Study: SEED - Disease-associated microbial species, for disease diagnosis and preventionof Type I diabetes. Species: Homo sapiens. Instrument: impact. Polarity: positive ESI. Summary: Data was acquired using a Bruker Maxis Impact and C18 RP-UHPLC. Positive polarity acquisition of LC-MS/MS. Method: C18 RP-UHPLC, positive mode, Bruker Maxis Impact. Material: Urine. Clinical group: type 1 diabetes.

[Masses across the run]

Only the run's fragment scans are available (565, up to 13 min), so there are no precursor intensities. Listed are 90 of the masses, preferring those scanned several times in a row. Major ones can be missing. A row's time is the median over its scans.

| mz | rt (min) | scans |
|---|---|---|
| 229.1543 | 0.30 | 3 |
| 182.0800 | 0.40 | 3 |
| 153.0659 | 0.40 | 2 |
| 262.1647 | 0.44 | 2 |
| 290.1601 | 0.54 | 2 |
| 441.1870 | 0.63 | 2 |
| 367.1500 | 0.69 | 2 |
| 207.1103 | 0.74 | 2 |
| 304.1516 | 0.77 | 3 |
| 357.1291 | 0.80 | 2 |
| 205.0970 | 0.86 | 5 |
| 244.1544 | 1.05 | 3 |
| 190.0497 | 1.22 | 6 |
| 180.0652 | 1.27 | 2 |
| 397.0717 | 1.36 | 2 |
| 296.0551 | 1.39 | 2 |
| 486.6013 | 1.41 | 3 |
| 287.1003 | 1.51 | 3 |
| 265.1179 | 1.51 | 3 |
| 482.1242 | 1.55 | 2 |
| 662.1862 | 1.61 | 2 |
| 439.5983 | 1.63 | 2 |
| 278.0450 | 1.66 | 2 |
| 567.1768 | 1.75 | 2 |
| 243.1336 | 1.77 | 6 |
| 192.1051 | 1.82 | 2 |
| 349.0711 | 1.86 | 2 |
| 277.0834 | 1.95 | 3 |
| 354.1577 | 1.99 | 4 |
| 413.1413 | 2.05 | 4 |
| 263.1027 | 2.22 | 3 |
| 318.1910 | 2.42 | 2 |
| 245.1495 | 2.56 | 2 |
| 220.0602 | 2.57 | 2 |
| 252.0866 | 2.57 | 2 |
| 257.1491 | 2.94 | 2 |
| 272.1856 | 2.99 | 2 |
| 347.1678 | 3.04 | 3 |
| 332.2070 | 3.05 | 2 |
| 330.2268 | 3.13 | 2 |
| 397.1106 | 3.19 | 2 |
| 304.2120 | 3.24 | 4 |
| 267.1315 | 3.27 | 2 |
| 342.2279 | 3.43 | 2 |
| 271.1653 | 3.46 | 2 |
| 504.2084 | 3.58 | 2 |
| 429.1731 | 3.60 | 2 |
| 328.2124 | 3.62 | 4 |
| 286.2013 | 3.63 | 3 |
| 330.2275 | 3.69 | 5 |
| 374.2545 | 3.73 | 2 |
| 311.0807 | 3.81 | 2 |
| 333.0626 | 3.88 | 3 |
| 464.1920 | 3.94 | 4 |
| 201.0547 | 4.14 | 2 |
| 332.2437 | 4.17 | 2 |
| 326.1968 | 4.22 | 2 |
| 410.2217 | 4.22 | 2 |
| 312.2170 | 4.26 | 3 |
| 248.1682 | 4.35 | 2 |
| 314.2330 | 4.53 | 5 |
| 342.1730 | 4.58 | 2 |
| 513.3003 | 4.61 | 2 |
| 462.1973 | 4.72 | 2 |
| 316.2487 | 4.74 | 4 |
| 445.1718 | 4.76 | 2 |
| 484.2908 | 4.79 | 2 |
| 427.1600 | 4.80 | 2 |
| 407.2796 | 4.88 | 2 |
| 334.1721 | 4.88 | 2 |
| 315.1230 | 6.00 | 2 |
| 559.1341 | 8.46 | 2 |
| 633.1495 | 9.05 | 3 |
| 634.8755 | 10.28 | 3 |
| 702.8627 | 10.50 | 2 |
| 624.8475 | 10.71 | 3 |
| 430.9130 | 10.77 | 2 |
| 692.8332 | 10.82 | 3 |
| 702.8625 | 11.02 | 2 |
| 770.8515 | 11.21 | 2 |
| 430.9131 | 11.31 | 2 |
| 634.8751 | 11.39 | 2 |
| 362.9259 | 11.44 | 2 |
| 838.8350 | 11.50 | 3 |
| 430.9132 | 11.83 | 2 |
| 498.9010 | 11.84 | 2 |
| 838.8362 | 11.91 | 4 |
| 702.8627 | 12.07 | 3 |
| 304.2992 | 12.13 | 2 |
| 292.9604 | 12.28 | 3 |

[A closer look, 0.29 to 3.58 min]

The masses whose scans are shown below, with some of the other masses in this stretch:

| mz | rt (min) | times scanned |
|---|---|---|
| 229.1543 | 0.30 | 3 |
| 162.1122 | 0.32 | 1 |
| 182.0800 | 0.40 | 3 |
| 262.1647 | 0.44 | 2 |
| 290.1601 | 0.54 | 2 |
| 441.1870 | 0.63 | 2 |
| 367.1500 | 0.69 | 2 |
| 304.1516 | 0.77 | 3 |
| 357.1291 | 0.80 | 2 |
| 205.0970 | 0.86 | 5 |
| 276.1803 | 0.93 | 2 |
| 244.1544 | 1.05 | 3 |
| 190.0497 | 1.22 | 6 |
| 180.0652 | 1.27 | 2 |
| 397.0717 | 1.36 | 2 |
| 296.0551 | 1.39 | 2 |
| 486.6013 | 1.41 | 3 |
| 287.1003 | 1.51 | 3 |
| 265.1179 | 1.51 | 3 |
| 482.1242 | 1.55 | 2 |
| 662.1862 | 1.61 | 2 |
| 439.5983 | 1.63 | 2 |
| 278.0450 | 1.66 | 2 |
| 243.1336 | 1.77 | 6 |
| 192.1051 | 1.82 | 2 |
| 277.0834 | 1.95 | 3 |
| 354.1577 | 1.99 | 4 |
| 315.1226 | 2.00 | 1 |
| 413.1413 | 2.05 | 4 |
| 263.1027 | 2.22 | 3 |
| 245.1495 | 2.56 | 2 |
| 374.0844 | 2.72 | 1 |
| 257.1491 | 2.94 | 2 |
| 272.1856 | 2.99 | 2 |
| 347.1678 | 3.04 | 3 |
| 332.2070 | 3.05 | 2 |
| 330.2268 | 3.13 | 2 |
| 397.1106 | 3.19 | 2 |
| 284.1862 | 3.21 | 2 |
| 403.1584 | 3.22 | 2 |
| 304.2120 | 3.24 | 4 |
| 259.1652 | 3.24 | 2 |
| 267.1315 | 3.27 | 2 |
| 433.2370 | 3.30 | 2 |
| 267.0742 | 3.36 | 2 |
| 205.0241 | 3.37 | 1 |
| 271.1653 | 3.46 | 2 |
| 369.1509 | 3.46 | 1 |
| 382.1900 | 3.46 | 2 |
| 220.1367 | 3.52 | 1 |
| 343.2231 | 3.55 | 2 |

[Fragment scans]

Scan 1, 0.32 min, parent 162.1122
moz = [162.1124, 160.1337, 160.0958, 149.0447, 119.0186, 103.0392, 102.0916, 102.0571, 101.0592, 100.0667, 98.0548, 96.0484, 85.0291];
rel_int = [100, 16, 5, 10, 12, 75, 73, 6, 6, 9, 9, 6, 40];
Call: Ion formula C7H16NO3+; adduct and structure open. Estimated probability 1.00.
Assigned peaks:
162.1124 C7H16NO3+ (precursor)
103.0392 C4H7O3+
102.0916 C5H12NO+
101.0592 C5H9O2+
85.0291 C4H5O2+

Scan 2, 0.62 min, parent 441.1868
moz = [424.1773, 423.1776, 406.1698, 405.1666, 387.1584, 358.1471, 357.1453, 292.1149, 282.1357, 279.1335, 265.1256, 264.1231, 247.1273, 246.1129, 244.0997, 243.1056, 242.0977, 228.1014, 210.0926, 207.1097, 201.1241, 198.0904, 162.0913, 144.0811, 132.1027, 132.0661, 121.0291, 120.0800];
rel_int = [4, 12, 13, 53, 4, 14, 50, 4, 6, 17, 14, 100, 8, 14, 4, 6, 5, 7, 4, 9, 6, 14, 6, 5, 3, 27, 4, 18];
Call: Ion C20H29N2O9+, likely [M+H]+ of C20H28N2O9; structure open. Estimated probability 0.96. Class: Carboxylic acids and derivatives.
Assigned peaks:
423.1776 C20H27N2O8+
405.1666 C20H25N2O7+
357.1453 C19H21N2O5+
279.1335 C14H19N2O4+
264.1231 C14H18NO4+
247.1273 C10H19N2O5+
246.1129 C14H16NO3+
228.1014 C14H14NO2+
201.1241 C9H17N2O3+
198.0904 C13H12NO+
162.0913 C10H12NO+
144.0811 C10H10N+
132.0661 C5H10NO3+
121.0291 C7H5O2+
120.0800 C8H10N+
Chance of each structure for C20H28N2O9 [M+H]+:
0.19 O=C(CNC(Cc1ccccc1)C(=O)N1CC(O)CC1C(=O)O)C(O)C(O)C(O)CO (in silico)
0.81 other

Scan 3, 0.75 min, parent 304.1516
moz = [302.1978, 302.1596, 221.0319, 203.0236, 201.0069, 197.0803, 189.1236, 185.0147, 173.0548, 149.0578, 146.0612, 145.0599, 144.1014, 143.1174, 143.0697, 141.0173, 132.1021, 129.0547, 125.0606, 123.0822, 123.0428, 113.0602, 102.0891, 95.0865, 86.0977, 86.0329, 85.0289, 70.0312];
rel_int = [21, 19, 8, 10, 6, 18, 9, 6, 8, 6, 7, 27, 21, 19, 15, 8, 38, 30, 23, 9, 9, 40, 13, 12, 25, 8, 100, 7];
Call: Ion C12H22N3O6+, likely [M+H]+ of C12H21N3O6; structure open. Estimated probability 0.72.
Assigned peaks:
197.0803 C10H13O4+
189.1236 C8H17N2O3+
173.0548 C6H9N2O4+
145.0599 C5H9N2O3+
144.1014 C7H14NO2+
143.1174 C7H15N2O+
143.0697 C7H11O3+
141.0173 C6H5O4+
132.1021 C6H14NO2+
129.0547 C6H9O3+
125.0606 C7H9O2+
113.0602 C6H9O2+
95.0865 C7H11+
85.0289 C4H5O2+

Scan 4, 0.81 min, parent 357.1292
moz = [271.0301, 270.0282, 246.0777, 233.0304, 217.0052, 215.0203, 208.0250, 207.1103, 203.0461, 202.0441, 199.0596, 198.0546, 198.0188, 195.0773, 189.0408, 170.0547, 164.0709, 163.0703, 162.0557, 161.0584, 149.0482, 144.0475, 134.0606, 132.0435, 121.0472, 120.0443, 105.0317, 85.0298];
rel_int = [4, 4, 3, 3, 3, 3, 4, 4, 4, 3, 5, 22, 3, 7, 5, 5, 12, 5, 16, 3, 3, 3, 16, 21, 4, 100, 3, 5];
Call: Ion C15H21N2O8+, likely [M+H]+ of C15H20N2O8; structure open. Estimated probability 0.97.
Assigned peaks:
198.0546 C12H8NO2+
195.0773 C9H11N2O3+
164.0709 C9H10NO2+
163.0703 C5H11N2O4+
162.0557 C9H8NO2+
134.0606 C8H8NO+
132.0435 C8H6NO+
120.0443 C7H6NO+

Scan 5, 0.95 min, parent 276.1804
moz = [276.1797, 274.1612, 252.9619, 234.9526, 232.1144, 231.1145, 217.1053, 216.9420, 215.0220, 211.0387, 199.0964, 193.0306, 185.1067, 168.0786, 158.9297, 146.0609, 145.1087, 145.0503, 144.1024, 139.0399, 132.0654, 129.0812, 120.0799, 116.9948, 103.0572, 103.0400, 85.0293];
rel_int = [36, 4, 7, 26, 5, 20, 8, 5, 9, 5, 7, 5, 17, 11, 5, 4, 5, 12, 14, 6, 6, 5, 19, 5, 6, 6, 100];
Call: Lipid: CAR 6:0;O (C13H25NO5, [M+H]+).
Assigned peaks:
276.1797 C13H26NO5+ (precursor)
199.0964 C10H15O4+
145.0503 C6H9O4+
144.1024 C7H14NO2+
139.0399 C7H7O3+
132.0654 C5H10NO3+
120.0799 C8H10N+
85.0293 C4H5O2+

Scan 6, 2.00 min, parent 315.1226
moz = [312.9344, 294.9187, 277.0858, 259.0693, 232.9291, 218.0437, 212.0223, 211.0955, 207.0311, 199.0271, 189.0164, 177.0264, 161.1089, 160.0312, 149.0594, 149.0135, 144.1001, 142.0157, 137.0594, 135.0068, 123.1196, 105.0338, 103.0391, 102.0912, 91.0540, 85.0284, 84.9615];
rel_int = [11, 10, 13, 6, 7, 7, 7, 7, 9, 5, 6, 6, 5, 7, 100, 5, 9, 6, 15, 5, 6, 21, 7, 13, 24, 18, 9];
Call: Ion formula C18H19O5+; adduct and structure open. Estimated probability 0.92.
Assigned peaks:
211.0955 C11H15O4+
149.0594 C9H9O2+
137.0594 C8H9O2+
105.0338 C7H5O+
103.0391 C4H7O3+
91.0540 C7H7+
85.0284 C4H5O2+

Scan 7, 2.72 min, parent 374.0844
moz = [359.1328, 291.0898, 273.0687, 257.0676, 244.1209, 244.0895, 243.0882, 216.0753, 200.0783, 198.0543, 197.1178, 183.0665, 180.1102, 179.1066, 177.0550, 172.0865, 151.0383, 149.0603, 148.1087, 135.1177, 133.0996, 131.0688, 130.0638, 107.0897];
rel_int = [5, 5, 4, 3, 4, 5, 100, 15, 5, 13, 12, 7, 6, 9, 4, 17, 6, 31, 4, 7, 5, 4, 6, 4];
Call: Ion C16H17NNaO8+, likely [M+Na]+ of C16H17NO8; structure open. Another ion of the same compound would help confirm this. Estimated probability 0.92.
Assigned peaks:
243.0882 C14H13NO3+•
216.0753 C11H13NaO3+•
198.0543 C12H8NO2+
179.1066 C11H15O2+
177.0550 C10H9O3+
172.0865 C10H13NaO+•
151.0383 C8H7O3+
149.0603 C9H9O2+
135.1177 C10H15+

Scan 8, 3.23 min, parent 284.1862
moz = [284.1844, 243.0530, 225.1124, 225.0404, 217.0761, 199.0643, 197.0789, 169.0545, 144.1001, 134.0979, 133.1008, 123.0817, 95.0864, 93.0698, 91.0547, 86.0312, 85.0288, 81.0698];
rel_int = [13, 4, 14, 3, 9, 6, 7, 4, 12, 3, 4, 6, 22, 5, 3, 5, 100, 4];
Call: Ion formula C15H26NO4+; adduct and structure open. This scan alone may not settle the call. Estimated probability 0.95.
Assigned peaks:
284.1844 C15H26NO4+ (precursor)
225.1124 C12H17O4+
95.0864 C7H11+
93.0698 C7H9+
85.0288 C4H5O2+
81.0698 C6H9+

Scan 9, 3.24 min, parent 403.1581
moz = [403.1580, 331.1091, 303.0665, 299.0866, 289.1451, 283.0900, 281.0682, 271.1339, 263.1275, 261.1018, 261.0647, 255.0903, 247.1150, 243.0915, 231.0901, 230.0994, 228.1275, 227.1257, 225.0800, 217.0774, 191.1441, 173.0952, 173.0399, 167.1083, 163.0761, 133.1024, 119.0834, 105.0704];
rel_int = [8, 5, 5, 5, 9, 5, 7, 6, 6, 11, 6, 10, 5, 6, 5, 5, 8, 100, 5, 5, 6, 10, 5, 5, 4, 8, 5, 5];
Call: Ion formula probably C16H28NaO10+. This scan alone may not settle the call. Estimated probability 0.90.
Assigned peaks:
403.1580 C16H28NaO10+ (precursor)
263.1275 C15H19O4+
247.1150 C9H20NaO6+
227.1257 C10H20NaO4+
173.0952 C12H13O+
163.0761 C10H11O2+
105.0704 C8H9+

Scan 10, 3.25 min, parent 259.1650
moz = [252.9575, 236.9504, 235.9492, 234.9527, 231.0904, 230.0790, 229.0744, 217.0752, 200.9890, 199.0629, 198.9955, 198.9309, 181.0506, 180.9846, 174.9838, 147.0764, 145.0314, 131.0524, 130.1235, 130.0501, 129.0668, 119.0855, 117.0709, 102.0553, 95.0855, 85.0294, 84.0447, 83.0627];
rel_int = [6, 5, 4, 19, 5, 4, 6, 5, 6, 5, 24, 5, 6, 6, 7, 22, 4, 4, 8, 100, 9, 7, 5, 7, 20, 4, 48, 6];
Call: Likely Gln-C7:0, CCCCCCC(=O)NC(CCC(N)=O)C(=O)O or a close isomer (C12H22N2O4, [M+H]+). Estimated probability 0.86. Class: Carboxylic acids and derivatives.
Assigned peaks:
147.0764 C5H11N2O3+
130.1235 C7H16NO+
130.0501 C5H8NO3+
129.0668 C5H9N2O2+
119.0855 C9H11+
102.0553 C4H8NO2+
95.0855 C7H11+
84.0447 C4H6NO+
Chance of each structure for C12H22N2O4 [M+H]+:
0.19 Gln-C7:0, CCCCCCC(=O)NC(CCC(N)=O)C(=O)O
0.14 4-methylhexanoylglutamine, CCC(C)CCC(=O)NC(CCC(N)=O)C(=O)O
0.05 CC(C)CCCC(=O)NC(CCC(N)=O)C(=O)O (in silico)
0.62 other

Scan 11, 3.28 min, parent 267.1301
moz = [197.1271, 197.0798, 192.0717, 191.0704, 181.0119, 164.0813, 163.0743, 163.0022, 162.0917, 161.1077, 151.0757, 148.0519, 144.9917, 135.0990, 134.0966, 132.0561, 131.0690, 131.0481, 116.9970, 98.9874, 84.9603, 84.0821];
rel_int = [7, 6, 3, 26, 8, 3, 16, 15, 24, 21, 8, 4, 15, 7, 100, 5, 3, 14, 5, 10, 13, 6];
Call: Unassigned.

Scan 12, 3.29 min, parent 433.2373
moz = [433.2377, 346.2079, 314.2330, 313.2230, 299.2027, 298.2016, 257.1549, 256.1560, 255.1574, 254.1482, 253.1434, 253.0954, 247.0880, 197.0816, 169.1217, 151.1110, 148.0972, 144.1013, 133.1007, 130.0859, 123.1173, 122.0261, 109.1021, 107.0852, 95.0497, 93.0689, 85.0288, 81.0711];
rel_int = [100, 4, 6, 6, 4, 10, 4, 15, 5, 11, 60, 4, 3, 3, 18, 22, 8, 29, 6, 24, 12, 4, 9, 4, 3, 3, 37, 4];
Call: Ion C20H37N2O6S+, likely [M+H]+ of C20H36N2O6S; structure open. Estimated probability 0.89.
Assigned peaks:
433.2377 C20H37N2O6S+ (precursor)
314.2330 C17H32NO4+
298.2016 C16H28NO4+
257.1549 C17H21O2+
253.1434 C14H21O4+
197.0816 C10H13O4+
169.1217 C10H17O2+
151.1110 C10H15O+
148.0972 C6H14NO3+
144.1013 C7H14NO2+
133.1007 C10H13+
130.0859 C6H12NO2+
123.1173 C9H15+
122.0261 C3H8NO2S+
107.0852 C8H11+
95.0497 C6H7O+
93.0689 C7H9+
85.0288 C4H5O2+
Chance of each structure for C20H36N2O6S [M+H]+:
0.14 CCCCCC=CC(CC(=O)OC(CC(=O)[O-])C[N+](C)(C)C)SCC(N)C(=O)O (in silico)
0.03 CCCCCC=CC(CC(=O)OC(CCC(=O)[O-])[N+](C)(C)C)SCC(N)C(=O)O (in silico)
0.83 other

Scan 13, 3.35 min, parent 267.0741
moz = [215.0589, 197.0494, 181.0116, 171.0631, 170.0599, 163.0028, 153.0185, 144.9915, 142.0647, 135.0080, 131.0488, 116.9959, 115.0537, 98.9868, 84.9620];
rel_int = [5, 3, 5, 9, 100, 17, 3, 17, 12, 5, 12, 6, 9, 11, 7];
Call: Ion C13H12N2NaO3+, likely [M+Na]+ of C13H12N2O3; structure open. Estimated probability 0.91. Class: Carboxylic acids and derivatives.
Assigned peaks:
170.0599 C11H8NO+
142.0647 C10H8N+
131.0488 C9H7O+
115.0537 C9H7+
Chance of each structure for C13H12N2O3 [M+Na]+:
0.49 Indolyl-3-acryloylglycine, O=C(O)CNC(=O)C=Cc1c[nH]c2ccccc12
0.18 2-[3-(1H-indol-2-yl)prop-2-enoylamino]acetic acid, O=C(O)CNC(=O)C=Cc1cc2ccccc2[nH]1
0.33 other

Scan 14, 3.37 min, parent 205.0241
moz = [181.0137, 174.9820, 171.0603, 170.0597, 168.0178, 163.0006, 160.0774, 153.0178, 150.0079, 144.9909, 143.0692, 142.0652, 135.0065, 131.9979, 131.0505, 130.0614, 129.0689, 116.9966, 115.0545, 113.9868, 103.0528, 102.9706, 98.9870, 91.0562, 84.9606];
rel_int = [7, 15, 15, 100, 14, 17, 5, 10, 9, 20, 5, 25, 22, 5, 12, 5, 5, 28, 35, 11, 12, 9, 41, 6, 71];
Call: Likely calcium adduct ion: CaC3H9N4O4+. Estimated probability 0.59.

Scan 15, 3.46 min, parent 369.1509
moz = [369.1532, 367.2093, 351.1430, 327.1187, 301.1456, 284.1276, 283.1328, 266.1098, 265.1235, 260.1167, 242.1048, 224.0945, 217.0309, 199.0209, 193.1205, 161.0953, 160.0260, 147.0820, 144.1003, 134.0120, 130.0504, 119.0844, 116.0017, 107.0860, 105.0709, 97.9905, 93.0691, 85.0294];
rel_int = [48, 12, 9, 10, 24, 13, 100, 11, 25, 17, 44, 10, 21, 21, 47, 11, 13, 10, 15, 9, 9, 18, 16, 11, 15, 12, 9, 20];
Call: Ion formula C16H26NaO8+; adduct and structure open. This scan alone may not settle the call.

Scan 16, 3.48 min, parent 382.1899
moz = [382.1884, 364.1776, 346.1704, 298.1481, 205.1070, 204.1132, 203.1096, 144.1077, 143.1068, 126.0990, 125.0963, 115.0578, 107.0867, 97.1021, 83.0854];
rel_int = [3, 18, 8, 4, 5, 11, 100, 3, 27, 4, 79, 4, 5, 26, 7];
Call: Ion formula probably C16H32NO7S+. Estimated probability 0.51.
Assigned peaks:
382.1884 C16H32NO7S+ (precursor)
364.1776 C16H30NO6S+
298.1481 C15H24NO3S+
205.1070 C9H17O5+
203.1096 C10H19O2S+
143.1068 C8H15O2+
125.0963 C8H13O+
97.1021 C7H13+
83.0854 C6H11+

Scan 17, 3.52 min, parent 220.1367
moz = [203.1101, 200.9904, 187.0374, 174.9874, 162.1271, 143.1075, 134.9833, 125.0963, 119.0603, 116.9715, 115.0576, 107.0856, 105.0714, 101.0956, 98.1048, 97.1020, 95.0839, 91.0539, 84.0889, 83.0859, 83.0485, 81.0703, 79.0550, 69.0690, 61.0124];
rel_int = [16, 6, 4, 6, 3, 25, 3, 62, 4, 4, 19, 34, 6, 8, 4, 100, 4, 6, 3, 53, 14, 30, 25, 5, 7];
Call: Ion formula probably C10H22NO2S+. The call may need more than this one scan. Estimated probability 0.80.
Assigned peaks:
203.1101 C10H19O2S+
143.1075 C8H15O2+
125.0963 C8H13O+
115.0576 C6H11S+
107.0856 C8H11+
101.0956 C6H13O+
97.1020 C7H13+
91.0539 C7H7+
83.0859 C6H11+
83.0485 C5H7O+
81.0703 C6H9+
79.0550 C6H7+
69.0690 C5H9+

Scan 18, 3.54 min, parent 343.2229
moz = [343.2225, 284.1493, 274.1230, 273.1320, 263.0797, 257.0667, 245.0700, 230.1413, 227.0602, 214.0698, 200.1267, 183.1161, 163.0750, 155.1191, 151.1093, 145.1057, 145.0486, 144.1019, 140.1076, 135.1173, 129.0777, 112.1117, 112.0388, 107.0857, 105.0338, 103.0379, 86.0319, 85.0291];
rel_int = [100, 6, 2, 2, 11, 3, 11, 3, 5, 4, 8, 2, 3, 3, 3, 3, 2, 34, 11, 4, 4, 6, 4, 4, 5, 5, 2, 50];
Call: Ion C17H31N2O5+, likely [M+H]+ of C17H30N2O5; structure open. Estimated probability 0.82.
Assigned peaks:
343.2225 C17H31N2O5+ (precursor)
284.1493 C14H22NO5+
214.0698 C9H12NO5+
183.1161 C14H15+
163.0750 C10H11O2+
145.0486 C6H9O4+
144.1019 C7H14NO2+
140.1076 C8H14NO+
135.1173 C10H15+
112.1117 C7H14N+
112.0388 C5H6NO2+
107.0857 C8H11+
105.0338 C7H5O+
85.0291 C4H5O2+

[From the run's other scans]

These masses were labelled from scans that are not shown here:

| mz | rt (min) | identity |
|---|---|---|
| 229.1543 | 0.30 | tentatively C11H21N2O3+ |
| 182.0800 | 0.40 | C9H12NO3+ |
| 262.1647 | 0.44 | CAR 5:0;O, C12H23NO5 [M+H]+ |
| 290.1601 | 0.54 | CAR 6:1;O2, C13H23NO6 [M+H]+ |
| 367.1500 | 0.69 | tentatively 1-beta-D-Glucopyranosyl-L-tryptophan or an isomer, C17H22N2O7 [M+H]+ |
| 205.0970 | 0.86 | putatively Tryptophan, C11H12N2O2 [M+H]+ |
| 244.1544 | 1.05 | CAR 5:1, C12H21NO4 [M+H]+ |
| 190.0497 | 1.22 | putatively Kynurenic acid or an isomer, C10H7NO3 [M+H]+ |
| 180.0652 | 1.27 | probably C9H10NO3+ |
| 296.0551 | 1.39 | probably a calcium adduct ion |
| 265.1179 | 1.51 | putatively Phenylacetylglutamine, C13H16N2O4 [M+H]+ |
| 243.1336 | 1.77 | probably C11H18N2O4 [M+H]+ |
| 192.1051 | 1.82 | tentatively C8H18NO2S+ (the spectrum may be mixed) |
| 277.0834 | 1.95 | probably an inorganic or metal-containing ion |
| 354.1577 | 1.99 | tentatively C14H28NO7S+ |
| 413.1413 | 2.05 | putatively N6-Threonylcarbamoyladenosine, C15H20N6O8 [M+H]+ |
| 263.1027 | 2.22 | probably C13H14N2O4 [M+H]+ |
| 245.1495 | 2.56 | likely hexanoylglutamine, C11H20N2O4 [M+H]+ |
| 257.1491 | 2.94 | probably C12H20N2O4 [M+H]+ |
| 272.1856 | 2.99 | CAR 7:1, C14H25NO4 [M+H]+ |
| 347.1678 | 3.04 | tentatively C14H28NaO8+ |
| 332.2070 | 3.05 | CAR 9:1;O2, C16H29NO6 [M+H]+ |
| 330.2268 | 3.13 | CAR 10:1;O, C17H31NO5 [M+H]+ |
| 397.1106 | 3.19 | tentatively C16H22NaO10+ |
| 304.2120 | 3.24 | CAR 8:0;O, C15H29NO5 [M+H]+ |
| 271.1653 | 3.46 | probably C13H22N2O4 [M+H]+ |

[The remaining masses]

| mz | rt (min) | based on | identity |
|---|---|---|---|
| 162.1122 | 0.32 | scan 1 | C7H16NO3+ |
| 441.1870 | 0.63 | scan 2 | probably C20H28N2O9 [M+H]+ |
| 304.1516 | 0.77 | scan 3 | probably C12H21N3O6 [M+H]+ |
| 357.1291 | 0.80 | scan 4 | probably C15H20N2O8 [M+H]+ |
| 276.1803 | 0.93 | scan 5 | CAR 6:0;O, C13H25NO5 [M+H]+ |
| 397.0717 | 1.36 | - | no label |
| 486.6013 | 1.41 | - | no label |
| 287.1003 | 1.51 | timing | probably [M+Na]+ of the molecule that gives 265.1179 (putatively Phenylacetylglutamine) |
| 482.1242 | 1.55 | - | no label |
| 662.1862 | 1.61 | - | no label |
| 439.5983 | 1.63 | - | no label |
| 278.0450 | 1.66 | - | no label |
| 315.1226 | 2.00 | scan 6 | C18H19O5+ |
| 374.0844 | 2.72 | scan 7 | probably C16H17NO8 [M+Na]+ |
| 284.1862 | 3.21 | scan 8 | probably C15H26NO4+ |
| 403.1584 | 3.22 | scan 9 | tentatively C16H28NaO10+ |
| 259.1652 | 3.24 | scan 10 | likely Gln-C7:0 or an isomer, C12H22N2O4 [M+H]+ |
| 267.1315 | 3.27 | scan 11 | no label |
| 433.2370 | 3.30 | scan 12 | probably C20H36N2O6S [M+H]+ |
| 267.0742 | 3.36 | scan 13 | probably C13H12N2O3 [M+Na]+ |
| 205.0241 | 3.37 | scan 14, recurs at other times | probably a calcium adduct ion (perhaps background, or a peak's tail) |
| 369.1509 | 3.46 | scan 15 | probably C16H26NaO8+ |
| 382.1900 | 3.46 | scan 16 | tentatively C16H32NO7S+ |
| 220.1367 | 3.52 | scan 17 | tentatively C10H22NO2S+ |
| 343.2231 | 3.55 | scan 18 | probably C17H30N2O5 [M+H]+ |

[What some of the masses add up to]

- At 1.51 min, 2 masses probably come from one molecule, putatively Phenylacetylglutamine (C13H16N2O4): 265.1179 [M+H]+ and 287.1003 [M+Na]+.